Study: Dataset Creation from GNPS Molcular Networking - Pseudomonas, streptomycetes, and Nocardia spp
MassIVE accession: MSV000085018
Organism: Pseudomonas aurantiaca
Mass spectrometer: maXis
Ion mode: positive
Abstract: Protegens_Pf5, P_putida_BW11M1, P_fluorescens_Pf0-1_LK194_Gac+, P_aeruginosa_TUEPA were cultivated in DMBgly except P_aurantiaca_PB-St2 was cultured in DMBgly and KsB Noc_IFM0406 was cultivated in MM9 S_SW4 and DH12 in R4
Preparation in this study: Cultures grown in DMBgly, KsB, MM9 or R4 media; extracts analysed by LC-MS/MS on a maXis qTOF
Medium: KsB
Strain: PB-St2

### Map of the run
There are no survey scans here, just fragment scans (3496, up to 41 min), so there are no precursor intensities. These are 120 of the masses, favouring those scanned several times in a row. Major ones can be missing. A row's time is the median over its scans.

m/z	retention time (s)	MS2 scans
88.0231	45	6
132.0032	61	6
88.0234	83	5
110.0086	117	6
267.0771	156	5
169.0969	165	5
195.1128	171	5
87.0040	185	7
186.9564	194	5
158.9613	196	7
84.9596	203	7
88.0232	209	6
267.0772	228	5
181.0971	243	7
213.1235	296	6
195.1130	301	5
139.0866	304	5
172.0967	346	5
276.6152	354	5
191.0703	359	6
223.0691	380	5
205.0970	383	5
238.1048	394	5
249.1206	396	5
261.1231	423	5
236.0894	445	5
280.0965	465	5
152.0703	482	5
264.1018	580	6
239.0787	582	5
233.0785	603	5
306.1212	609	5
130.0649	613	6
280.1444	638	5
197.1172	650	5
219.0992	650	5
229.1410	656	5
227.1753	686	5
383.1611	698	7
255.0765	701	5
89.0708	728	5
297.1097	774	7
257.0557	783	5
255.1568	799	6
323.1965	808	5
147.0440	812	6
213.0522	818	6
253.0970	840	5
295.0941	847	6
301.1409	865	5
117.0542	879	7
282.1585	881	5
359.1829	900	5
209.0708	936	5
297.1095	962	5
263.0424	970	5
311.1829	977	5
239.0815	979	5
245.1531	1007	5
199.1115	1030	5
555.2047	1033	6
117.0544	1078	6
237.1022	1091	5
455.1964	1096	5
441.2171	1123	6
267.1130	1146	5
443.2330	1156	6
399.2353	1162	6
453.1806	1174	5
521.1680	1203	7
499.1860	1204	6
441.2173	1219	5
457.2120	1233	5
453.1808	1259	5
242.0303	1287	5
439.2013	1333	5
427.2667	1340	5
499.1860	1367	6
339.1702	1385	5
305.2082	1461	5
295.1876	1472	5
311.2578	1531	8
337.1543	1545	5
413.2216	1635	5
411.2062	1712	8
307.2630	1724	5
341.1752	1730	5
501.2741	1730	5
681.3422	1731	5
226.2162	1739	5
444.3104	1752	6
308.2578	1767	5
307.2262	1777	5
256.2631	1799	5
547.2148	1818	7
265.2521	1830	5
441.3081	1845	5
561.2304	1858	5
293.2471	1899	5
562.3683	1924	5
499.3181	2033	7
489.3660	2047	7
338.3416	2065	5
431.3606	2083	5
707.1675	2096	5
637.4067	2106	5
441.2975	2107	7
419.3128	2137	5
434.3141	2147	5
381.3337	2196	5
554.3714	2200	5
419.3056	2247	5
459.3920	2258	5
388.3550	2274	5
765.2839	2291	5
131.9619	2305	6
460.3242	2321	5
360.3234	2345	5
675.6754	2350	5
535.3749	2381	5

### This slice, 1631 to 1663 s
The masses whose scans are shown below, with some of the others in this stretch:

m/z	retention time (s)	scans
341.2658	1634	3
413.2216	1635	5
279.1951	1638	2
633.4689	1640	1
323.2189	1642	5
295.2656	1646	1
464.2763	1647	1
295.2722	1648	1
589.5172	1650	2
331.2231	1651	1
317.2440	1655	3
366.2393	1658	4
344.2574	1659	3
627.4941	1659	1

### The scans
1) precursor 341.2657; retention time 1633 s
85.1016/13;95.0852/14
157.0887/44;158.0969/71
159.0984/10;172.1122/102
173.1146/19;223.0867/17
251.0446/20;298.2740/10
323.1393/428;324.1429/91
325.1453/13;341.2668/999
The ion is C18H38NaO4+. Another ion of the same compound would help confirm this.

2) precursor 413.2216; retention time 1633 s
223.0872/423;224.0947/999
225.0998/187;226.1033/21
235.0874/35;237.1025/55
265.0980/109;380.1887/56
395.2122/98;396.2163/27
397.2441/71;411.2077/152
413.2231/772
Ion C27H29N2O2+, likely [M+H]+ of C27H28N2O2; structure open. Confidence 0.87.
Peak formulas, by exact mass:
- 413.2231 C27H29N2O2+ precursor
- 395.2122 C27H27N2O+ (loss of H2O)
- 265.0980 C16H13N2O2+
- 237.1025 C15H13N2O+
- 224.0947 C14H12N2O+•
- 223.0872 C14H11N2O+

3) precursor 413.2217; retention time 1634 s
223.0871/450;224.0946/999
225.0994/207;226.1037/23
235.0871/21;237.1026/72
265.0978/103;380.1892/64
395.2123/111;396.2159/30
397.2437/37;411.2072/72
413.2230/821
Ion C27H29N2O2+, likely [M+H]+ of C27H28N2O2; structure open. Confidence 0.87.
Peak formulas, by exact mass:
- 413.2230 C27H29N2O2+ precursor
- 395.2123 C27H27N2O+ (loss of H2O)
- 265.0978 C16H13N2O2+
- 237.1026 C15H13N2O+
- 224.0946 C14H12N2O+•
- 223.0871 C14H11N2O+

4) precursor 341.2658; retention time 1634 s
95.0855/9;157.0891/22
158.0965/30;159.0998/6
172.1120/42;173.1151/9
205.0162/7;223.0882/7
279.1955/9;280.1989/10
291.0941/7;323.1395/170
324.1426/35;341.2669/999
The ion is C18H38NaO4+. Another ion of the same compound would help confirm this.

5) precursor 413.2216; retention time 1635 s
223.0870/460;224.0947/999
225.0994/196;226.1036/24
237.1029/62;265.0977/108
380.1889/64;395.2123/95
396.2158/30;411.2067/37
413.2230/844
Ion C27H29N2O2+, likely [M+H]+ of C27H28N2O2; structure open. Confidence 0.87.
Peak formulas, by exact mass:
- 413.2230 C27H29N2O2+ precursor
- 395.2123 C27H27N2O+ (loss of H2O)
- 265.0977 C16H13N2O2+
- 237.1029 C15H13N2O+
- 224.0947 C14H12N2O+•
- 223.0870 C14H11N2O+

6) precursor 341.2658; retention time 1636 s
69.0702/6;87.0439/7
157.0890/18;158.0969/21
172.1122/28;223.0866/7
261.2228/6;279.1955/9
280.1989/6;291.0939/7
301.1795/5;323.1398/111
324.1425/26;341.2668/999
The ion is C18H38NaO4+. Another ion of the same compound would help confirm this.

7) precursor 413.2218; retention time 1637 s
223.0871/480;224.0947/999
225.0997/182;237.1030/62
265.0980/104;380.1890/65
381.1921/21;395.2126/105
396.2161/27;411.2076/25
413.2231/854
Ion C27H29N2O2+, likely [M+H]+ of C27H28N2O2; structure open. Confidence 0.87.
Peak formulas, by exact mass:
- 413.2231 C27H29N2O2+ precursor
- 395.2126 C27H27N2O+ (loss of H2O)
- 265.0980 C16H13N2O2+
- 237.1030 C15H13N2O+
- 224.0947 C14H12N2O+•
- 223.0871 C14H11N2O+

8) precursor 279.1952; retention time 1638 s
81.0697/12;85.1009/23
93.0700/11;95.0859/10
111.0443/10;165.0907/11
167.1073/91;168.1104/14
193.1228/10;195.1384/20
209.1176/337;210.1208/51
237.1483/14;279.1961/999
Ion C17H27O3+, likely [M+H]+ of C17H26O3; structure open. Confidence 0.87.
Peak formulas, by exact mass:
- 279.1961 C17H27O3+ precursor
- 237.1483 C14H21O3+ (loss of C3H6)
- 209.1176 C12H17O3+ (loss of C5H10)
- 195.1384 C12H19O2+ (loss of C5H8O)
- 167.1073 C10H15O2+
- 85.1009 C6H13+

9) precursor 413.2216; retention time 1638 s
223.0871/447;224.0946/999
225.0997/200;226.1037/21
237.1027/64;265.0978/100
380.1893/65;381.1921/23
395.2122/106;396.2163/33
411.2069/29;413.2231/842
Ion C27H29N2O2+, likely [M+H]+ of C27H28N2O2; structure open. Confidence 0.87.
Peak formulas, by exact mass:
- 413.2231 C27H29N2O2+ precursor
- 395.2122 C27H27N2O+ (loss of H2O)
- 265.0978 C16H13N2O2+
- 237.1027 C15H13N2O+
- 224.0946 C14H12N2O+•
- 223.0871 C14H11N2O+

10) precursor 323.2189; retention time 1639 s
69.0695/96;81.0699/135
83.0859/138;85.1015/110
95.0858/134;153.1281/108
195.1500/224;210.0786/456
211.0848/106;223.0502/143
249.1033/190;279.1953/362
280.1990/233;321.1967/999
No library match. Formula: undetermined. Low-mass fragments fit 153.1281 C10H17O+, 95.0858 C7H11+, 85.1015 C6H13+, 83.0859 C6H11+, 81.0699 C6H9+, 69.0695 C5H9+.

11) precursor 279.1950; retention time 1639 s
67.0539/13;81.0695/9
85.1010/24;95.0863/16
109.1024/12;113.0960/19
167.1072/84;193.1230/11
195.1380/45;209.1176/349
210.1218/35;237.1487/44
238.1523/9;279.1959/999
Ion C17H27O3+, likely [M+H]+ of C17H26O3; structure open. Confidence 0.87.
Peak formulas, by exact mass:
- 279.1959 C17H27O3+ precursor
- 237.1487 C14H21O3+ (loss of C3H6)
- 209.1176 C12H17O3+ (loss of C5H10)
- 195.1380 C12H19O2+ (loss of C5H8O)
- 167.1072 C10H15O2+
- 113.0960 C7H13O+
- 95.0863 C7H11+
- 85.1010 C6H13+

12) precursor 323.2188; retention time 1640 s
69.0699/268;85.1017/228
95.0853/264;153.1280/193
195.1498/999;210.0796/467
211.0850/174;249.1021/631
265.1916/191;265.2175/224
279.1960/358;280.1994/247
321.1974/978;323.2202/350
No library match. Formula: undetermined. Low-mass fragments fit 153.1280 C10H17O+, 95.0853 C7H11+, 85.1017 C6H13+, 69.0699 C5H9+.

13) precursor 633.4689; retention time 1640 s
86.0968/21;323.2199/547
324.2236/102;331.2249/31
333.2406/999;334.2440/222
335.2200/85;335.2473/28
Best ion formula, uncertain: C36H66NaO7+. The call may need more than this one scan. Confidence 0.55.
Peak formulas, by exact mass:
- 335.2200 C18H32NaO4+
- 333.2406 C19H34NaO3+
- 323.2199 C17H32NaO4+

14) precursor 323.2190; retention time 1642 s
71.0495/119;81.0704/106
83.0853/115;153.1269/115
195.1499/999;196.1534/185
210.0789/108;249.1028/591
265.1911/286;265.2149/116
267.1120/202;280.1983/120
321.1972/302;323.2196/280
Best ion formula, uncertain: C17H32NaO4+. The call may need more than this one scan. Some main peaks are unassigned, so the spectrum may be mixed.

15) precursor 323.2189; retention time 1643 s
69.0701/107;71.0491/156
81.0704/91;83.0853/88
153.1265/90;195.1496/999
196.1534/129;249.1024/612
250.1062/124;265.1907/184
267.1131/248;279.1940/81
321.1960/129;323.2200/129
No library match. Formula: undetermined. Low-mass fragments fit 83.0853 C6H11+, 81.0704 C6H9+, 71.0491 C4H7O+, 69.0701 C5H9+.

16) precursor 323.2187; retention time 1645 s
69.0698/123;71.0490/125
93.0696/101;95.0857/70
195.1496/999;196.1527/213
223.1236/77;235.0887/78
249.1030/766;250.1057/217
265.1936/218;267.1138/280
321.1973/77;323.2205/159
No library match. Formula: undetermined. Low-mass fragments fit 95.0857 C7H11+, 93.0696 C7H9+, 71.0490 C4H7O+, 69.0698 C5H9+.

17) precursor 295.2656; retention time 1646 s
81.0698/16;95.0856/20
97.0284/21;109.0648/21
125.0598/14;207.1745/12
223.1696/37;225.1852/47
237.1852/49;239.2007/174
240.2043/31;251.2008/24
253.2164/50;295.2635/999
Best ion formula, uncertain: C19H35O2+. Confidence 0.76.
Peak formulas, by exact mass:
- 295.2635 C19H35O2+ precursor
- 253.2164 C16H29O2+ (loss of C3H6)
- 251.2008 C16H27O2+ (loss of C3H8)
- 239.2007 C15H27O2+ (loss of C4H8)
- 237.1852 C15H25O2+ (loss of C4H10)
- 225.1852 C14H25O2+ (loss of C5H10)
- 223.1696 C14H23O2+ (loss of C5H12)
- 207.1745 C14H23O+ (loss of C5H12O)
- 125.0598 C7H9O2+
- 109.0648 C7H9O+
- 97.0284 C5H5O2+
- 95.0856 C7H11+
- 81.0698 C6H9+

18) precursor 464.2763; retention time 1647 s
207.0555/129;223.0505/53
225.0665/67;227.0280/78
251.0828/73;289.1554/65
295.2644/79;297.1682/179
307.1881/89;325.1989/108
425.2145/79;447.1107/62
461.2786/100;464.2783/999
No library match. Formula: undetermined.

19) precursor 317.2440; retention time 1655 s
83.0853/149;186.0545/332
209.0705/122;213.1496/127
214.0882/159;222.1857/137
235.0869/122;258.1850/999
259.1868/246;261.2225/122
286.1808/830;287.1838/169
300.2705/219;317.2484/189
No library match. Formula: undetermined. Low-mass fragments fit 83.0853 C6H11+.

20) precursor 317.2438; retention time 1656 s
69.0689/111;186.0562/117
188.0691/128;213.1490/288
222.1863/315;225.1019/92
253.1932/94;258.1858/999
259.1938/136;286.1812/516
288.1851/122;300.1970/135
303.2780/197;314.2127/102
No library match. Formula: undetermined.

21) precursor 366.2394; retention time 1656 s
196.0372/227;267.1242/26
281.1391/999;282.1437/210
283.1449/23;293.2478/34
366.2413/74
Ion C22H33NNaO2+, likely [M+Na]+ of C22H33NO2; structure open. Another ion of the same compound would help confirm this. Confidence 0.91.
Peak formulas, by exact mass:
- 366.2413 C22H33NNaO2+ precursor
- 281.1391 C16H20NNaO2+•
- 196.0372 C10H7NNaO2+

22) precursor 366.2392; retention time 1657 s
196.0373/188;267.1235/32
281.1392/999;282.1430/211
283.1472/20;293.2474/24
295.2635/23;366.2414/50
Ion C22H33NNaO2+, likely [M+Na]+ of C22H33NO2; structure open. Another ion of the same compound would help confirm this. Confidence 0.91.
Peak formulas, by exact mass:
- 366.2414 C22H33NNaO2+ precursor
- 281.1392 C16H20NNaO2+•
- 196.0373 C10H7NNaO2+

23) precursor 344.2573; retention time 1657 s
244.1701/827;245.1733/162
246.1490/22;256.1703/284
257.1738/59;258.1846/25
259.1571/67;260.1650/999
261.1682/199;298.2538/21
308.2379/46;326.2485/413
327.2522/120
Appears at about the same time as scan 21, and together they fit one molecule, C22H33NO2, as [M+Na]+ there and [M+H]+ here. That would make the ion C22H34NO2+.
Peak formulas, by exact mass:
- 326.2485 C22H32NO+ (loss of H2O)
- 308.2379 C22H30N+ (loss of 2 H2O)
- 260.1650 C16H22NO2+ (loss of C6H12)
- 256.1703 C17H22NO+ (loss of C5H12O)
- 244.1701 C16H22NO+

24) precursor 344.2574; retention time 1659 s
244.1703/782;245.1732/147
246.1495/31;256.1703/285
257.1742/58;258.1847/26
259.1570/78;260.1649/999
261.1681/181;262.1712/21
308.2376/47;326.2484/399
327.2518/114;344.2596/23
Appears at about the same time as scan 21, and the two masses fit one molecule, C22H33NO2, as [M+Na]+ there and [M+H]+ here. The ion is then C22H34NO2+.
Peak formulas, by exact mass:
- 344.2596 C22H34NO2+ precursor
- 326.2484 C22H32NO+ (loss of H2O)
- 308.2376 C22H30N+ (loss of 2 H2O)
- 260.1649 C16H22NO2+ (loss of C6H12)
- 256.1703 C17H22NO+ (loss of C5H12O)
- 244.1703 C16H22NO+

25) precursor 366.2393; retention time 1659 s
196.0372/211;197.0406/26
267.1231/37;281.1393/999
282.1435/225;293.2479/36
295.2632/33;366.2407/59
Ion C22H33NNaO2+, likely [M+Na]+ of C22H33NO2; structure open. Another ion of the same compound would help confirm this. Confidence 0.91.
Peak formulas, by exact mass:
- 366.2407 C22H33NNaO2+ precursor
- 281.1393 C16H20NNaO2+•
- 196.0372 C10H7NNaO2+

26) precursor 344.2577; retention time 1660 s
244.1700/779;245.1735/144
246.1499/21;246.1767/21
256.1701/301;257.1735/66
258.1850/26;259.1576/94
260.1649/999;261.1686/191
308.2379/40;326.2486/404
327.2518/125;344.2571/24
Elutes with scan 21, and the two masses fit one molecule, C22H33NO2, as [M+Na]+ there and [M+H]+ here. So this ion is probably C22H34NO2+.
Peak formulas, by exact mass:
- 344.2571 C22H34NO2+ precursor
- 326.2486 C22H32NO+ (loss of H2O)
- 260.1649 C16H22NO2+ (loss of C6H12)
- 256.1701 C17H22NO+ (loss of C5H12O)
- 244.1700 C16H22NO+

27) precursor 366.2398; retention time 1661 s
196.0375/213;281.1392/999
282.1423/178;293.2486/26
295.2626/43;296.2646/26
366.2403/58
Ion C22H33NNaO2+, likely [M+Na]+ of C22H33NO2; structure open. Another ion of the same compound would help confirm this. Confidence 0.91.
Peak formulas, by exact mass:
- 366.2403 C22H33NNaO2+ precursor
- 281.1392 C16H20NNaO2+•
- 196.0375 C10H7NNaO2+

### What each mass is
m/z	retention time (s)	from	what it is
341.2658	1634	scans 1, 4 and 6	probably C18H38NaO4+
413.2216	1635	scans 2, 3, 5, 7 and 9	probably C27H28N2O2 [M+H]+
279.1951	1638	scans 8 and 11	probably C17H26O3 [M+H]+
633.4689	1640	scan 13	tentatively C36H66NaO7+
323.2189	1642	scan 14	tentatively C17H32NaO4+ (the spectrum may be mixed)
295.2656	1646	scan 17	tentatively C19H35O2+
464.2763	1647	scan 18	unlabelled
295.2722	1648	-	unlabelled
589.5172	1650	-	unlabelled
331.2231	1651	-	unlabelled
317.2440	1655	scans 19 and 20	unlabelled
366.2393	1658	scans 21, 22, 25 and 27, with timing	probably [M+Na]+ of the molecule that gives 344.2574 (C22H33NO2)
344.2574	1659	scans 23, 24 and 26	probably C22H33NO2 [M+H]+
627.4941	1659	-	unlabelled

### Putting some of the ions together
- At 1659 s, 2 masses probably come from one molecule, C22H33NO2: 344.2574 [M+H]+ and 366.2393 [M+Na]+.